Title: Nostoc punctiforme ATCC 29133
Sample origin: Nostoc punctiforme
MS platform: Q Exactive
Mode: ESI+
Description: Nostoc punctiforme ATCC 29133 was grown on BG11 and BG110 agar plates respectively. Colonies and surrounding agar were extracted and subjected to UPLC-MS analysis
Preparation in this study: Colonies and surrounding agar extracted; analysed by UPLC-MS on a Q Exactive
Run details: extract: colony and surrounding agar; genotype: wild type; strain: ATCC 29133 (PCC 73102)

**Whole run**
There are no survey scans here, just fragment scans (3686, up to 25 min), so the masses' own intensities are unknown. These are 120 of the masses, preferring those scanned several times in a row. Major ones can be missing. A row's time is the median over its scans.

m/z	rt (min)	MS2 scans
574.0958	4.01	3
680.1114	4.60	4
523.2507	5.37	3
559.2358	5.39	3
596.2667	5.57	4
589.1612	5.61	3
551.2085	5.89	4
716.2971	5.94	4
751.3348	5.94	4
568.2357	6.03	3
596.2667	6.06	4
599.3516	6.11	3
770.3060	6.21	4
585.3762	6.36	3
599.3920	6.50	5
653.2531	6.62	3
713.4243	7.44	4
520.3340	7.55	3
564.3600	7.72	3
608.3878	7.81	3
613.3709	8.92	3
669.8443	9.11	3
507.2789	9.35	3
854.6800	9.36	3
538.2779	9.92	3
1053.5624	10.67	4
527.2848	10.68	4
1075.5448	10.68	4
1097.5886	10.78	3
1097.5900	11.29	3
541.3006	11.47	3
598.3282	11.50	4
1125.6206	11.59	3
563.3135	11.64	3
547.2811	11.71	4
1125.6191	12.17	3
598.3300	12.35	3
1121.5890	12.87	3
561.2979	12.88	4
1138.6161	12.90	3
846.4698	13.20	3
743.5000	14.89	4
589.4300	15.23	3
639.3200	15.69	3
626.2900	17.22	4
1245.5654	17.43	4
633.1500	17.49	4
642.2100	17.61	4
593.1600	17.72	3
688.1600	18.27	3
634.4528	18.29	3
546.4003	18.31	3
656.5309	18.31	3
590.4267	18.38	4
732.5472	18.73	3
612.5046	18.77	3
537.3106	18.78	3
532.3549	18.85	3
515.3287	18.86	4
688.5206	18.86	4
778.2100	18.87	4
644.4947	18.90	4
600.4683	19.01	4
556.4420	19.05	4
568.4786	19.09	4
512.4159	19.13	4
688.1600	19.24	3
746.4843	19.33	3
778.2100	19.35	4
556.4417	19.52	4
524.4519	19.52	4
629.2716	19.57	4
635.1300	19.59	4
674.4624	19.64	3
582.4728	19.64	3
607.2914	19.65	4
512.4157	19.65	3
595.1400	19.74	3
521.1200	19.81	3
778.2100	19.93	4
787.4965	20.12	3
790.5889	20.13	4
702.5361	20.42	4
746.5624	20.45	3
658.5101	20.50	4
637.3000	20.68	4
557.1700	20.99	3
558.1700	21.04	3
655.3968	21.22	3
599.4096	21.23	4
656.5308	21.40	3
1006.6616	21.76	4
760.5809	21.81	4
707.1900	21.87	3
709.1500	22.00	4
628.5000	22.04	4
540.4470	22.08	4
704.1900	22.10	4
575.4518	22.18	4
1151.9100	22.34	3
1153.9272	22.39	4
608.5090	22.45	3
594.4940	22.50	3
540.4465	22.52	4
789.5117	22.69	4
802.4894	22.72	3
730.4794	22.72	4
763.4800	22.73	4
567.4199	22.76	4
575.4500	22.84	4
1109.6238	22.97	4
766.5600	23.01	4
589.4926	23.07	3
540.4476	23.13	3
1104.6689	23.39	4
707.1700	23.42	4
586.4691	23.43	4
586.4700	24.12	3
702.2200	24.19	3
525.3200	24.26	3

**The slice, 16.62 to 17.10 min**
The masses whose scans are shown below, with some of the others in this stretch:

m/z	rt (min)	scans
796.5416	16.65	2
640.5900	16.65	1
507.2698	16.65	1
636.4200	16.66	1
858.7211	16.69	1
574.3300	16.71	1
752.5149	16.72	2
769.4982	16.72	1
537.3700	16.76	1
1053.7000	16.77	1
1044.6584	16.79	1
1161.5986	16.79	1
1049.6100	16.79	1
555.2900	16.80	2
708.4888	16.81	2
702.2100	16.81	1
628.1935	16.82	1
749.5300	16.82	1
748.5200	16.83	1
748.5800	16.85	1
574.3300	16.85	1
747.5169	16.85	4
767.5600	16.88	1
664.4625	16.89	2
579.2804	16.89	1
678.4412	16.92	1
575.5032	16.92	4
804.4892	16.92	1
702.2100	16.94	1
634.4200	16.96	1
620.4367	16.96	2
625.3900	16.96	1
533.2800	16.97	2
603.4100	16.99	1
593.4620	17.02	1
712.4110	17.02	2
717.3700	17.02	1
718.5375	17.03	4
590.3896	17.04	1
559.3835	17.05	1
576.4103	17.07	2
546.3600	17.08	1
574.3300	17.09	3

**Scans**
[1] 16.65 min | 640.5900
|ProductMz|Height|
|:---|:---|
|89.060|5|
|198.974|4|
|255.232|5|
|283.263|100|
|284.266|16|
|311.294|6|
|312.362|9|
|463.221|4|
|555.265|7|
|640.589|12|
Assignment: Best ion formula, uncertain: C39H78NO5+.
Peaks:
640.589: C39H78NO5+ (precursor)
283.263: C18H35O2+

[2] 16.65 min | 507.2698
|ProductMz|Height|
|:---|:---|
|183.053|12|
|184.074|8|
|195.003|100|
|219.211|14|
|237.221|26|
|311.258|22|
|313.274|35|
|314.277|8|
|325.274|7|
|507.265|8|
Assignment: Likely the lipid LPG 16:0 (C22H45O9P, [M+Na]+).
Peaks:
313.274: C19H37O3+
237.221: C16H29O+
219.211: C16H27+
195.003: C3H9NaO6P+

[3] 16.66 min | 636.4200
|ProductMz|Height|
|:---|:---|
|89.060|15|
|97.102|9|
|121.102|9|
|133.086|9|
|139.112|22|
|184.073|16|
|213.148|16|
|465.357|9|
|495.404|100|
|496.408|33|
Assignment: Losses from the precursor: C2H8NO4P to 495.404. Fragments with one fitting formula: 121.102 C9H13+, 97.102 C7H13+, 89.060 C4H9O2+. No confident formula. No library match.

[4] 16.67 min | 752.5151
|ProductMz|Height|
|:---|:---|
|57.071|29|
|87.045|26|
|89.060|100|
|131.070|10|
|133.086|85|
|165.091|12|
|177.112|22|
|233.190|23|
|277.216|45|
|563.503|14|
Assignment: Likely CC(C)(C)CC(C)(C)c1ccc(OCCOCCOCCOCCOCCOCCOCCOCCOCCOCCOCCOCCO)cc1 (C38H70O13, [M+NH4]+). Class: Benzene and substituted derivatives.
Peaks:
277.216: C18H29O2+ (*CCOCCOc1ccc(C(C)(C)CC(C)(C)C)cc1)
177.112: C8H17O4+ (*CCOCCOCCOCCO)
165.091: C10H13O2+
133.086: C6H13O3+ (*CCOCCOCCO)
131.070: C6H11O3+
89.060: C4H9O2+ (*CCOCCO)
87.045: C4H7O2+
57.071: C4H9+ (*C(C)(C)C)
Structure candidates for C38H70O13 [M+NH4]+, most likely first:
0.74 CC(C)(C)CC(C)(C)c1ccc(OCCOCCOCCOCCOCCOCCOCCOCCOCCOCCOCCOCCO)cc1
0.04 CCCCCCCCc1ccc(OCCOCCOCCOCCOCCOCCOCCOCCOCCOCCOCCOCCO)cc1
0.22 something else

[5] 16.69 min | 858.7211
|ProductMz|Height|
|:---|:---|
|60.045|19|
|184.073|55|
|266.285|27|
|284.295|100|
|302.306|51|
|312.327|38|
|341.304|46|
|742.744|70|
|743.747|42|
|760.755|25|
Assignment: Fragments with one fitting formula: 60.045 C2H6NO+. No confident formula. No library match.

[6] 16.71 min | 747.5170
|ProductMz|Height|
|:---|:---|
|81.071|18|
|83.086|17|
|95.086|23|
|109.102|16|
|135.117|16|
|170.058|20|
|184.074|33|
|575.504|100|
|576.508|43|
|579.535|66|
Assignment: Fragments with one fitting formula: 135.117 C10H15+, 109.102 C8H13+, 95.086 C7H11+, 83.086 C6H11+, 81.071 C6H9+. Tentative formulas, best first: C42H71N2O9+ 0.14. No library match.

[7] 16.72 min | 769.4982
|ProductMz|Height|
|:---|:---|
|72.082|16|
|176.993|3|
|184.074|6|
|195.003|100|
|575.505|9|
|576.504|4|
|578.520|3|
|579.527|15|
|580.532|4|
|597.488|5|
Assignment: C40H75NaO10P+; most likely C40H75O10P as [M+Na]+. No structure assigned.
Peaks:
195.003: C3H9NaO6P+

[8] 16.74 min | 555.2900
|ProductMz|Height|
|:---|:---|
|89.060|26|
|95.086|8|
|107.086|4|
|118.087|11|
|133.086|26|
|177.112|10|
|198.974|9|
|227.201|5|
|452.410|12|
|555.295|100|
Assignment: Fragments with one fitting formula: 118.087 C5H12NO2+, 107.086 C8H11+, 95.086 C7H11+, 89.060 C4H9O2+. Often a marker: 89.060 (polyethylene glycol unit); isomers are possible. No confident formula. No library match.

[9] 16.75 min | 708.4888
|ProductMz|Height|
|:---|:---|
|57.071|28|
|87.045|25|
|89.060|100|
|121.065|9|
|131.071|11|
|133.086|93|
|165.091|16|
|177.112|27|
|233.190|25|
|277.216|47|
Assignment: Likely Octoxynol-11, CC(C)(C)CC(C)(C)c1ccc(OCCOCCOCCOCCOCCOCCOCCOCCOCCOCCOCCO)cc1 (C36H66O12, [M+NH4]+).
Peaks:
277.216: C18H29O2+ (*CCOCCOc1ccc(C(C)(C)CC(C)(C)C)cc1)
233.190: C16H25O+ (*CCOc1ccc(C(C)(C)CC(C)(C)C)cc1)
177.112: C8H17O4+ (*CCOCCOCCOCCO)
165.091: C10H13O2+
133.086: C6H13O3+ (*CCOCCOCCO)
131.071: C6H11O3+
121.065: C8H9O+
89.060: C4H9O2+ (*CCOCCO)
87.045: C4H7O2+
57.071: C4H9+ (*C(C)(C)C)
Structure candidates for C36H66O12 [M+NH4]+, most likely first:
0.75 Octoxynol-11, CC(C)(C)CC(C)(C)c1ccc(OCCOCCOCCOCCOCCOCCOCCOCCOCCOCCOCCO)cc1
0.03 CCCCCCCCc1ccc(OCCOCCOCCOCCOCCOCCOCCOCCOCCOCCOCCO)cc1
0.22 something else

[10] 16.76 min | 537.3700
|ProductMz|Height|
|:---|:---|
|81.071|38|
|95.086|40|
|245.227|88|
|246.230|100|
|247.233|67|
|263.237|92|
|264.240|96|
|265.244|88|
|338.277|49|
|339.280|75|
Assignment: Fragments with one fitting formula: 95.086 C7H11+, 81.071 C6H9+. No confident formula. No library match.

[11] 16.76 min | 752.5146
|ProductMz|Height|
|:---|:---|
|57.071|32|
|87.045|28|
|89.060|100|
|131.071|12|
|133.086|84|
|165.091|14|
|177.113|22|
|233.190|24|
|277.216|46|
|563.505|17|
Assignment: [M+NH4]+ of C38H70O13; a weak lead is CC(C)(C)CC(C)(C)c1ccc(OCCOCCOCCOCCOCCOCCOCCOCCOCCOCCOCCOCCO)cc1 or something close to it.
Peaks:
563.505: C36H67O4+
277.216: C18H29O2+
233.190: C16H25O+
177.113: C8H17O4+
165.091: C10H13O2+
133.086: C6H13O3+
131.071: C6H11O3+
89.060: C4H9O2+
87.045: C4H7O2+
57.071: C4H9+
Structure candidates for C38H70O13 [M+NH4]+, most likely first:
0.41 CC(C)(C)CC(C)(C)c1ccc(OCCOCCOCCOCCOCCOCCOCCOCCOCCOCCOCCOCCO)cc1
0.10 CCCCCCCCc1ccc(OCCOCCOCCOCCOCCOCCOCCOCCOCCOCCOCCOCCO)cc1
0.49 something else

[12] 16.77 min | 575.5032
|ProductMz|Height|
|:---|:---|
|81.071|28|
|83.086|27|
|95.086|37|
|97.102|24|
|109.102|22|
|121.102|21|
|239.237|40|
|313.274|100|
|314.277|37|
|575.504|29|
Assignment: Best ion formula, uncertain: C37H67O4+.
Peaks:
575.504: C37H67O4+ (precursor)
313.274: C19H37O3+
239.237: C16H31O+
121.102: C9H13+
109.102: C8H13+
97.102: C7H13+
95.086: C7H11+
83.086: C6H11+
81.071: C6H9+

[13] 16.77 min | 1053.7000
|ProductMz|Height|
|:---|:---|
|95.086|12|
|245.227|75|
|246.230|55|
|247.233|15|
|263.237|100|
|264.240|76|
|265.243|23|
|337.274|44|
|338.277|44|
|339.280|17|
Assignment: Fragments with one fitting formula: 95.086 C7H11+. No confident formula. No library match.

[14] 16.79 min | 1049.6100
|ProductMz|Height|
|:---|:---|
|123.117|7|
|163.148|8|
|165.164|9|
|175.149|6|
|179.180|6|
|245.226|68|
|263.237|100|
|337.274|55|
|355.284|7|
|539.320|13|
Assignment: Fragments with one fitting formula: 165.164 C12H21+, 163.148 C12H19+, 123.117 C9H15+. No confident formula. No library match.

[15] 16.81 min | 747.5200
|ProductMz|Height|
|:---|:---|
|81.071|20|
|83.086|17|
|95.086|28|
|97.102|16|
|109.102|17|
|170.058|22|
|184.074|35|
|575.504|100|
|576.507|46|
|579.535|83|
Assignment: Fragments with one fitting formula: 109.102 C8H13+, 97.102 C7H13+, 95.086 C7H11+, 83.086 C6H11+, 81.071 C6H9+. No confident formula. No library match.

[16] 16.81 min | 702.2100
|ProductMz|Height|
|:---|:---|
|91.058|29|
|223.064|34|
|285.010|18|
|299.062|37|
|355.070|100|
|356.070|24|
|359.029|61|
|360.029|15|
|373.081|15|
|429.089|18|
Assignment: Reads as siloxane background ion.

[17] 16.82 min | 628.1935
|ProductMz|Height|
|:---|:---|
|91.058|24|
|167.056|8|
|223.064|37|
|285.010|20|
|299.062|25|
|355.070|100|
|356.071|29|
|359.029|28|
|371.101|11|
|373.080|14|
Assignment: Reads as siloxane background ion.

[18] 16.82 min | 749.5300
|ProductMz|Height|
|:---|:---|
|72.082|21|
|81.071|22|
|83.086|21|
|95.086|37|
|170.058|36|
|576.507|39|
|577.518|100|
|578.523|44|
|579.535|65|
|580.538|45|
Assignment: Best ion formula, uncertain: C40H78O10P+.
Peaks:
579.535: C37H71O4+
170.058: C8H10O4+•
95.086: C7H11+
83.086: C6H11+
81.071: C6H9+

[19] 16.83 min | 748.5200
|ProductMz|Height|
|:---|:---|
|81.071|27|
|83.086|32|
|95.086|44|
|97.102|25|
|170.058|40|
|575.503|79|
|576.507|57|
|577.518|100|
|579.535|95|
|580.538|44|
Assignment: Composition C40H76O10P+; not identified further. What was isolated is the M+1 isotope of that ion.

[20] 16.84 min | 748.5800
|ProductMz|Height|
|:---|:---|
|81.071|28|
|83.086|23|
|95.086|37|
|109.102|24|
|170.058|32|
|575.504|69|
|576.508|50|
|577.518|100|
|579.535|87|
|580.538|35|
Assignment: Fragments with one fitting formula: 109.102 C8H13+, 95.086 C7H11+, 83.086 C6H11+, 81.071 C6H9+. No confident formula. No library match.

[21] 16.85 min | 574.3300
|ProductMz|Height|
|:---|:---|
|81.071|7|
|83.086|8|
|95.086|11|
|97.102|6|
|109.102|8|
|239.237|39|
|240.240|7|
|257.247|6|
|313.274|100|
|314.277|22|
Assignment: A weak lead: SQMG 16:0, C25H48O11S, [M+NH4]+.
Peaks:
313.274: C19H37O3+
239.237: C16H31O+
109.102: C8H13+
97.102: C7H13+
95.086: C7H11+
83.086: C6H11+
81.071: C6H9+

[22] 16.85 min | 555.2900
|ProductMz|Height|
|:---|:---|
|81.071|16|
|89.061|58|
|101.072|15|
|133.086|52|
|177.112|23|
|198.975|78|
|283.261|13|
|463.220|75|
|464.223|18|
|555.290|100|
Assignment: Fragments with one fitting formula: 101.072 C4H9N2O+, 89.061 C4H9O2+, 81.071 C6H9+. Often a marker: 89.061 (polyethylene glycol unit); isomers are possible. No confident formula. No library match.

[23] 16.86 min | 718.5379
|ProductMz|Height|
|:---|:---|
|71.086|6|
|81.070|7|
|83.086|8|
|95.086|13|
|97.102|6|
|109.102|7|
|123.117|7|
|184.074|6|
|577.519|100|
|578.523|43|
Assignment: Composition C39H77NO8P+; not identified further. Class: Glycerophospholipids. This scan alone may not settle the call.
Peaks:
577.519: C37H69O4+
184.074: C5H15NO4P+
123.117: C9H15+
109.102: C8H13+
97.102: C7H13+
95.086: C7H11+
83.086: C6H11+
81.070: C6H9+
71.086: C5H11+

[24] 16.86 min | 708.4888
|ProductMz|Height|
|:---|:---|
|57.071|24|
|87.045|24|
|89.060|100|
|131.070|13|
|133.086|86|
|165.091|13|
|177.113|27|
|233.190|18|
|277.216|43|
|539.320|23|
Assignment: Tentatively Octoxynol-11, CC(C)(C)CC(C)(C)c1ccc(OCCOCCOCCOCCOCCOCCOCCOCCOCCOCCOCCO)cc1 (C36H66O12, [M+NH4]+).
Peaks:
277.216: C18H29O2+
233.190: C16H25O+
177.113: C8H17O4+
165.091: C10H13O2+
133.086: C6H13O3+
131.070: C6H11O3+
89.060: C4H9O2+
87.045: C4H7O2+
57.071: C4H9+
Structure candidates for C36H66O12 [M+NH4]+, most likely first:
0.56 Octoxynol-11, CC(C)(C)CC(C)(C)c1ccc(OCCOCCOCCOCCOCCOCCOCCOCCOCCOCCOCCO)cc1
0.08 CCCCCCCCc1ccc(OCCOCCOCCOCCOCCOCCOCCOCCOCCOCCOCCO)cc1
0.36 something else

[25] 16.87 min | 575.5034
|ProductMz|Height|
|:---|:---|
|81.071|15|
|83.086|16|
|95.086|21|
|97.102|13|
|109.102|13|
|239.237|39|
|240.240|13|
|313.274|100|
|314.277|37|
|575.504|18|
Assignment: Best ion formula, uncertain: C37H67O4+.
Peaks:
575.504: C37H67O4+ (precursor)
313.274: C19H37O3+
239.237: C16H31O+
109.102: C8H13+
97.102: C7H13+
95.086: C7H11+
83.086: C6H11+
81.071: C6H9+

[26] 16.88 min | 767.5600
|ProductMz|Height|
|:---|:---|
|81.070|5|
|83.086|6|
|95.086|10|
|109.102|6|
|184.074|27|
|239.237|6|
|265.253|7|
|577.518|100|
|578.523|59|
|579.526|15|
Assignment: Fragments with one fitting formula: 109.102 C8H13+, 95.086 C7H11+, 83.086 C6H11+, 81.070 C6H9+. No confident formula. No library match.

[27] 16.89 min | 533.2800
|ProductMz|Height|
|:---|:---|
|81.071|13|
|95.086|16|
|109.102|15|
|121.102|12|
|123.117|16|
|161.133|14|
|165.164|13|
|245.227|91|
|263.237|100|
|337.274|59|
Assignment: Fragments with one fitting formula: 165.164 C12H21+, 161.133 C12H17+, 123.117 C9H15+, 121.102 C9H13+, 109.102 C8H13+, 95.086 C7H11+, 81.071 C6H9+. Tentative formulas, best first: C22H45O14+ 0.47. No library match.

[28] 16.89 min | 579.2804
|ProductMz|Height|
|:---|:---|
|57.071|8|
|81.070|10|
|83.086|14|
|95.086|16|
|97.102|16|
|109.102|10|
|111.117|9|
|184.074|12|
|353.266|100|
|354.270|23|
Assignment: A weak lead: SQMG 16:0, C25H48O11S, [M+Na]+. Another ion of the same compound would help confirm this.
Peaks:
353.266: C19H38NaO4+
111.117: C8H15+
109.102: C8H13+
97.102: C7H13+
95.086: C7H11+
83.086: C6H11+
81.070: C6H9+
57.071: C4H9+

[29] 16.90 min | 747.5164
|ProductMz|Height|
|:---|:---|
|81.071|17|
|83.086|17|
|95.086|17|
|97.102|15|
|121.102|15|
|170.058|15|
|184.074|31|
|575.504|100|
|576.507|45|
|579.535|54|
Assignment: Fragments with one fitting formula: 121.102 C9H13+, 97.102 C7H13+, 95.086 C7H11+, 83.086 C6H11+, 81.071 C6H9+. Tentative formulas, best first: C40H76O10P+ 0.34; C42H71N2O9+ 0.13. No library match.

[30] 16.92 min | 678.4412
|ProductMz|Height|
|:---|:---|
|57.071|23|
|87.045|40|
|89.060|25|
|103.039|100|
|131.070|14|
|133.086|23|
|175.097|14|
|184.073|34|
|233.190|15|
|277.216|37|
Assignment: Fragments with one fitting formula: 103.039 C4H7O3+, 89.060 C4H9O2+, 87.045 C4H7O2+, 57.071 C4H9+. Often a marker: 89.060 (polyethylene glycol unit); isomers are possible. No confident formula. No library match.

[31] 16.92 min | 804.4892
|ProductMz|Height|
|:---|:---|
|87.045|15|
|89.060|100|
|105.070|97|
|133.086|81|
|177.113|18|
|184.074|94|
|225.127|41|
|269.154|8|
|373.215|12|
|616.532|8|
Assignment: Fragments with one fitting formula: 105.070 C8H9+, 89.060 C4H9O2+, 87.045 C4H7O2+. Often a marker: 89.060 (polyethylene glycol unit); isomers are possible. No confident formula. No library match.

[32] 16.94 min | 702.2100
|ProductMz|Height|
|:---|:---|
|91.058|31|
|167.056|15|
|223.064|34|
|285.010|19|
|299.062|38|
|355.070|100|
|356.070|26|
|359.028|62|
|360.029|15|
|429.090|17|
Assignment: Reads as siloxane background ion.

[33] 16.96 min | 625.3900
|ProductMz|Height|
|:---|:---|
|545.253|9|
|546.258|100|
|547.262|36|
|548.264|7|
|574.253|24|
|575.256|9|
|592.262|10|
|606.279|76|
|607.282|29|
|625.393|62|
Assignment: Best ion formula, uncertain: C32H58NaO10+. Another ion of the same compound would help confirm this. Some main peaks are unassigned, so the spectrum may be mixed.

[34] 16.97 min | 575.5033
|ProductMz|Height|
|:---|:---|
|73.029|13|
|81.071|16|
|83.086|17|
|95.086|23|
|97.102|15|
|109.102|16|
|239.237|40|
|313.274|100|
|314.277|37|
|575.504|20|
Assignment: Best ion formula, uncertain: C37H67O4+.
Peaks:
575.504: C37H67O4+ (precursor)
313.274: C19H37O3+
239.237: C16H31O+
109.102: C8H13+
97.102: C7H13+
95.086: C7H11+
83.086: C6H11+
81.071: C6H9+
73.029: C3H5O2+

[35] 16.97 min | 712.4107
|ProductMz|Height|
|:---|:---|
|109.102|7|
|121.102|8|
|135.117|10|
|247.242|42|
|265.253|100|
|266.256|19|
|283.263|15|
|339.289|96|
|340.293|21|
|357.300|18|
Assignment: Fragments with one fitting formula: 135.117 C10H15+, 121.102 C9H13+, 109.102 C8H13+. No confident formula. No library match.

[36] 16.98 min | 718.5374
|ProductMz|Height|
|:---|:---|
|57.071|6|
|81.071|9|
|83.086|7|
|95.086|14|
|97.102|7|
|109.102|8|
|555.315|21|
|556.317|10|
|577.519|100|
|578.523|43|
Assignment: Best ion formula, uncertain: C39H77NO8P+. This scan alone may not settle the call.
Peaks:
577.519: C37H69O4+
109.102: C8H13+
97.102: C7H13+
95.086: C7H11+
83.086: C6H11+
81.071: C6H9+
57.071: C4H9+

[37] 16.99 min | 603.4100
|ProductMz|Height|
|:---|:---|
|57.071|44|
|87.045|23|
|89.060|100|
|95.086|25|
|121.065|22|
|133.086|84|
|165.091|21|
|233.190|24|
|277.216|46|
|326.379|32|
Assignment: C32H59O10+; most likely C32H58O10 as [M+H]+. No structure assigned.
Peaks:
277.216: C18H29O2+
233.190: C16H25O+
165.091: C10H13O2+
133.086: C6H13O3+
121.065: C8H9O+
95.086: C7H11+
89.060: C4H9O2+
87.045: C4H7O2+
57.071: C4H9+
Structure candidates for C32H58O10 [M+H]+, most likely first:
0.28 Igepal CA, CC(C)(C)CC(C)(C)c1ccc(OCCOCCOCCOCCOCCOCCOCCOCCOCCO)cc1
0.10 CCCCCCCCc1ccc(OCCOCCOCCOCCOCCOCCOCCOCCOCCO)cc1
0.62 something else

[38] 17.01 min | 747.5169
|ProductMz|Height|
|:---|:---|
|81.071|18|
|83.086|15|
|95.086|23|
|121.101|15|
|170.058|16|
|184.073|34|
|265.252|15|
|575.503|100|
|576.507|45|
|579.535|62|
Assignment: Fragments with one fitting formula: 121.101 C9H13+, 95.086 C7H11+, 83.086 C6H11+, 81.071 C6H9+. Tentative formulas, best first: C42H71N2O9+ 0.15. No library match.

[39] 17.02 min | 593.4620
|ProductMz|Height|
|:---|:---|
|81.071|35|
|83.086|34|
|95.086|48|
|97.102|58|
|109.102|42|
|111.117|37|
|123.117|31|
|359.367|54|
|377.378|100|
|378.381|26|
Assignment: Fragments with one fitting formula: 123.117 C9H15+, 111.117 C8H15+, 109.102 C8H13+, 97.102 C7H13+, 95.086 C7H11+, 83.086 C6H11+, 81.071 C6H9+. No confident formula. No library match.

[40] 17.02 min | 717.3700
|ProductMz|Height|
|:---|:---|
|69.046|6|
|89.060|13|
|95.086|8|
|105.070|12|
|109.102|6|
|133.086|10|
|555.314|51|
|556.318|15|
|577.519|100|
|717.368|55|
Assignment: Fragments with one fitting formula: 109.102 C8H13+, 105.070 C8H9+, 95.086 C7H11+, 89.060 C4H9O2+, 69.046 C3H5N2+. No confident formula. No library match.

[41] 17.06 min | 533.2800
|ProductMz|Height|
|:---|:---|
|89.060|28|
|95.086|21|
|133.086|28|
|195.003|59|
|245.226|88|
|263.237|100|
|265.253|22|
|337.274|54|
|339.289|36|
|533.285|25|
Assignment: Fragments with one fitting formula: 95.086 C7H11+, 89.060 C4H9O2+. Often a marker: 89.060 (polyethylene glycol unit); isomers are possible. No confident formula. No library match.

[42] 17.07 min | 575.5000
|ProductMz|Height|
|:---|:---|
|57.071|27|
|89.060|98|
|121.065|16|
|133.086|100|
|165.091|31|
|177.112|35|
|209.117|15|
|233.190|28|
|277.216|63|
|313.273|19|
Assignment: Fragments with one fitting formula: 89.060 C4H9O2+, 57.071 C4H9+. Often a marker: 89.060 (polyethylene glycol unit); isomers are possible. No confident formula. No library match.

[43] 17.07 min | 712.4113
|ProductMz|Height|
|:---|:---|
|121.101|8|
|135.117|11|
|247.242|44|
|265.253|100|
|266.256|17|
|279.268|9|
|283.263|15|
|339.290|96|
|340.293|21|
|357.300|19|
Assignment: Fragments with one fitting formula: 135.117 C10H15+, 121.101 C9H13+. No confident formula. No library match.

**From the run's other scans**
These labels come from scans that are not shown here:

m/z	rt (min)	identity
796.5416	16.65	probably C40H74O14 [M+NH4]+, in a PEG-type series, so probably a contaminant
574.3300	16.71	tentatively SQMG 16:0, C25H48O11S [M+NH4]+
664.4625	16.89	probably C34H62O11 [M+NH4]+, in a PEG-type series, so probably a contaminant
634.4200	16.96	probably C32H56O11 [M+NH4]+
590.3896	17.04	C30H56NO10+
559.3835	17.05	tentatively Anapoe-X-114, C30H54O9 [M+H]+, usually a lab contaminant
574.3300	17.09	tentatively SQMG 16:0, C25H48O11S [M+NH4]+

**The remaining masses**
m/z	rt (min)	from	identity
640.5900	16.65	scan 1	tentatively C39H78NO5+
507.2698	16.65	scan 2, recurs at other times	likely LPG 16:0, C22H45O9P [M+Na]+ (perhaps background, or a peak's tail)
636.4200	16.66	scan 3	not assigned
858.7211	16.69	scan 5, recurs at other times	not assigned (perhaps background, or a peak's tail)
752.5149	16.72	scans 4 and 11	likely CC(C)(C)CC(C)(C)c1ccc(OCCOCCOCCOCCOCCOCCOCCOCCOCCOCCOCCOCCO)cc1, C38H70O13 [M+NH4]+, usually a lab contaminant
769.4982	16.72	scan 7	probably C40H75O10P [M+Na]+
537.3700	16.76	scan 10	not assigned
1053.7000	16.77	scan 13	not assigned
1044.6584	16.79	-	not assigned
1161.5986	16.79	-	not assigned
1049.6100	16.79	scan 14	not assigned
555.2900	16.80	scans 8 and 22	not assigned
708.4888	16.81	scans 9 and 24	likely Octoxynol-11, C36H66O12 [M+NH4]+, usually a lab contaminant
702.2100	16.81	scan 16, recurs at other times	probably a siloxane background ion (perhaps background, or a peak's tail)
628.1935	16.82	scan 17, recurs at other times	probably a siloxane background ion (perhaps background, or a peak's tail)
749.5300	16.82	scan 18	tentatively C40H78O10P+
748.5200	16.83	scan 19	perhaps an isotope peak of C40H76O10P+
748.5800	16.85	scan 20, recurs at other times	not assigned (perhaps background, or a peak's tail)
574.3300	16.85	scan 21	tentatively SQMG 16:0, C25H48O11S [M+NH4]+
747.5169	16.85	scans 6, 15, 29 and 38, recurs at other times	not assigned (perhaps background, or a peak's tail)
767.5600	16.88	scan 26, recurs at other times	not assigned (perhaps background, or a peak's tail)
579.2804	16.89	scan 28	tentatively SQMG 16:0, C25H48O11S [M+Na]+
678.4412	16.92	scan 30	not assigned
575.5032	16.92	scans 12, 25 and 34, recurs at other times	tentatively C37H67O4+ (perhaps background, or a peak's tail)
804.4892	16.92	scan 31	not assigned
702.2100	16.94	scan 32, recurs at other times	probably a siloxane background ion (perhaps background, or a peak's tail)
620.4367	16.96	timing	probably [M+NH4]+ of the molecule that gives 603.4100 (C32H58O10)
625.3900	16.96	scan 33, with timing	probably [M+Na]+ of the molecule that gives 603.4100 (C32H58O10)
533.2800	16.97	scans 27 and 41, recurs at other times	not assigned (perhaps background, or a peak's tail)
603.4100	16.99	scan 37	probably C32H58O10 [M+H]+
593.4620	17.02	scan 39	not assigned
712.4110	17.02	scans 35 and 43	not assigned
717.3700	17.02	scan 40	not assigned
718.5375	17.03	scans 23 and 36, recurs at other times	probably C39H77NO8P+ (perhaps background, or a peak's tail)
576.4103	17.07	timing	probably [M+NH4]+ of the molecule that gives 559.3835 (tentatively Anapoe-X-114), usually a lab contaminant
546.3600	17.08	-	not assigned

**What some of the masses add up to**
- At 16.99 min, 3 masses probably come from one molecule, C32H58O10: 603.4100 [M+H]+, 625.3900 [M+Na]+ and 620.4367 [M+NH4]+.
- At 17.05 min, 2 masses probably come from one molecule, tentatively Anapoe-X-114 (C30H54O9), usually a lab contaminant: 559.3835 [M+H]+ and 576.4103 [M+NH4]+.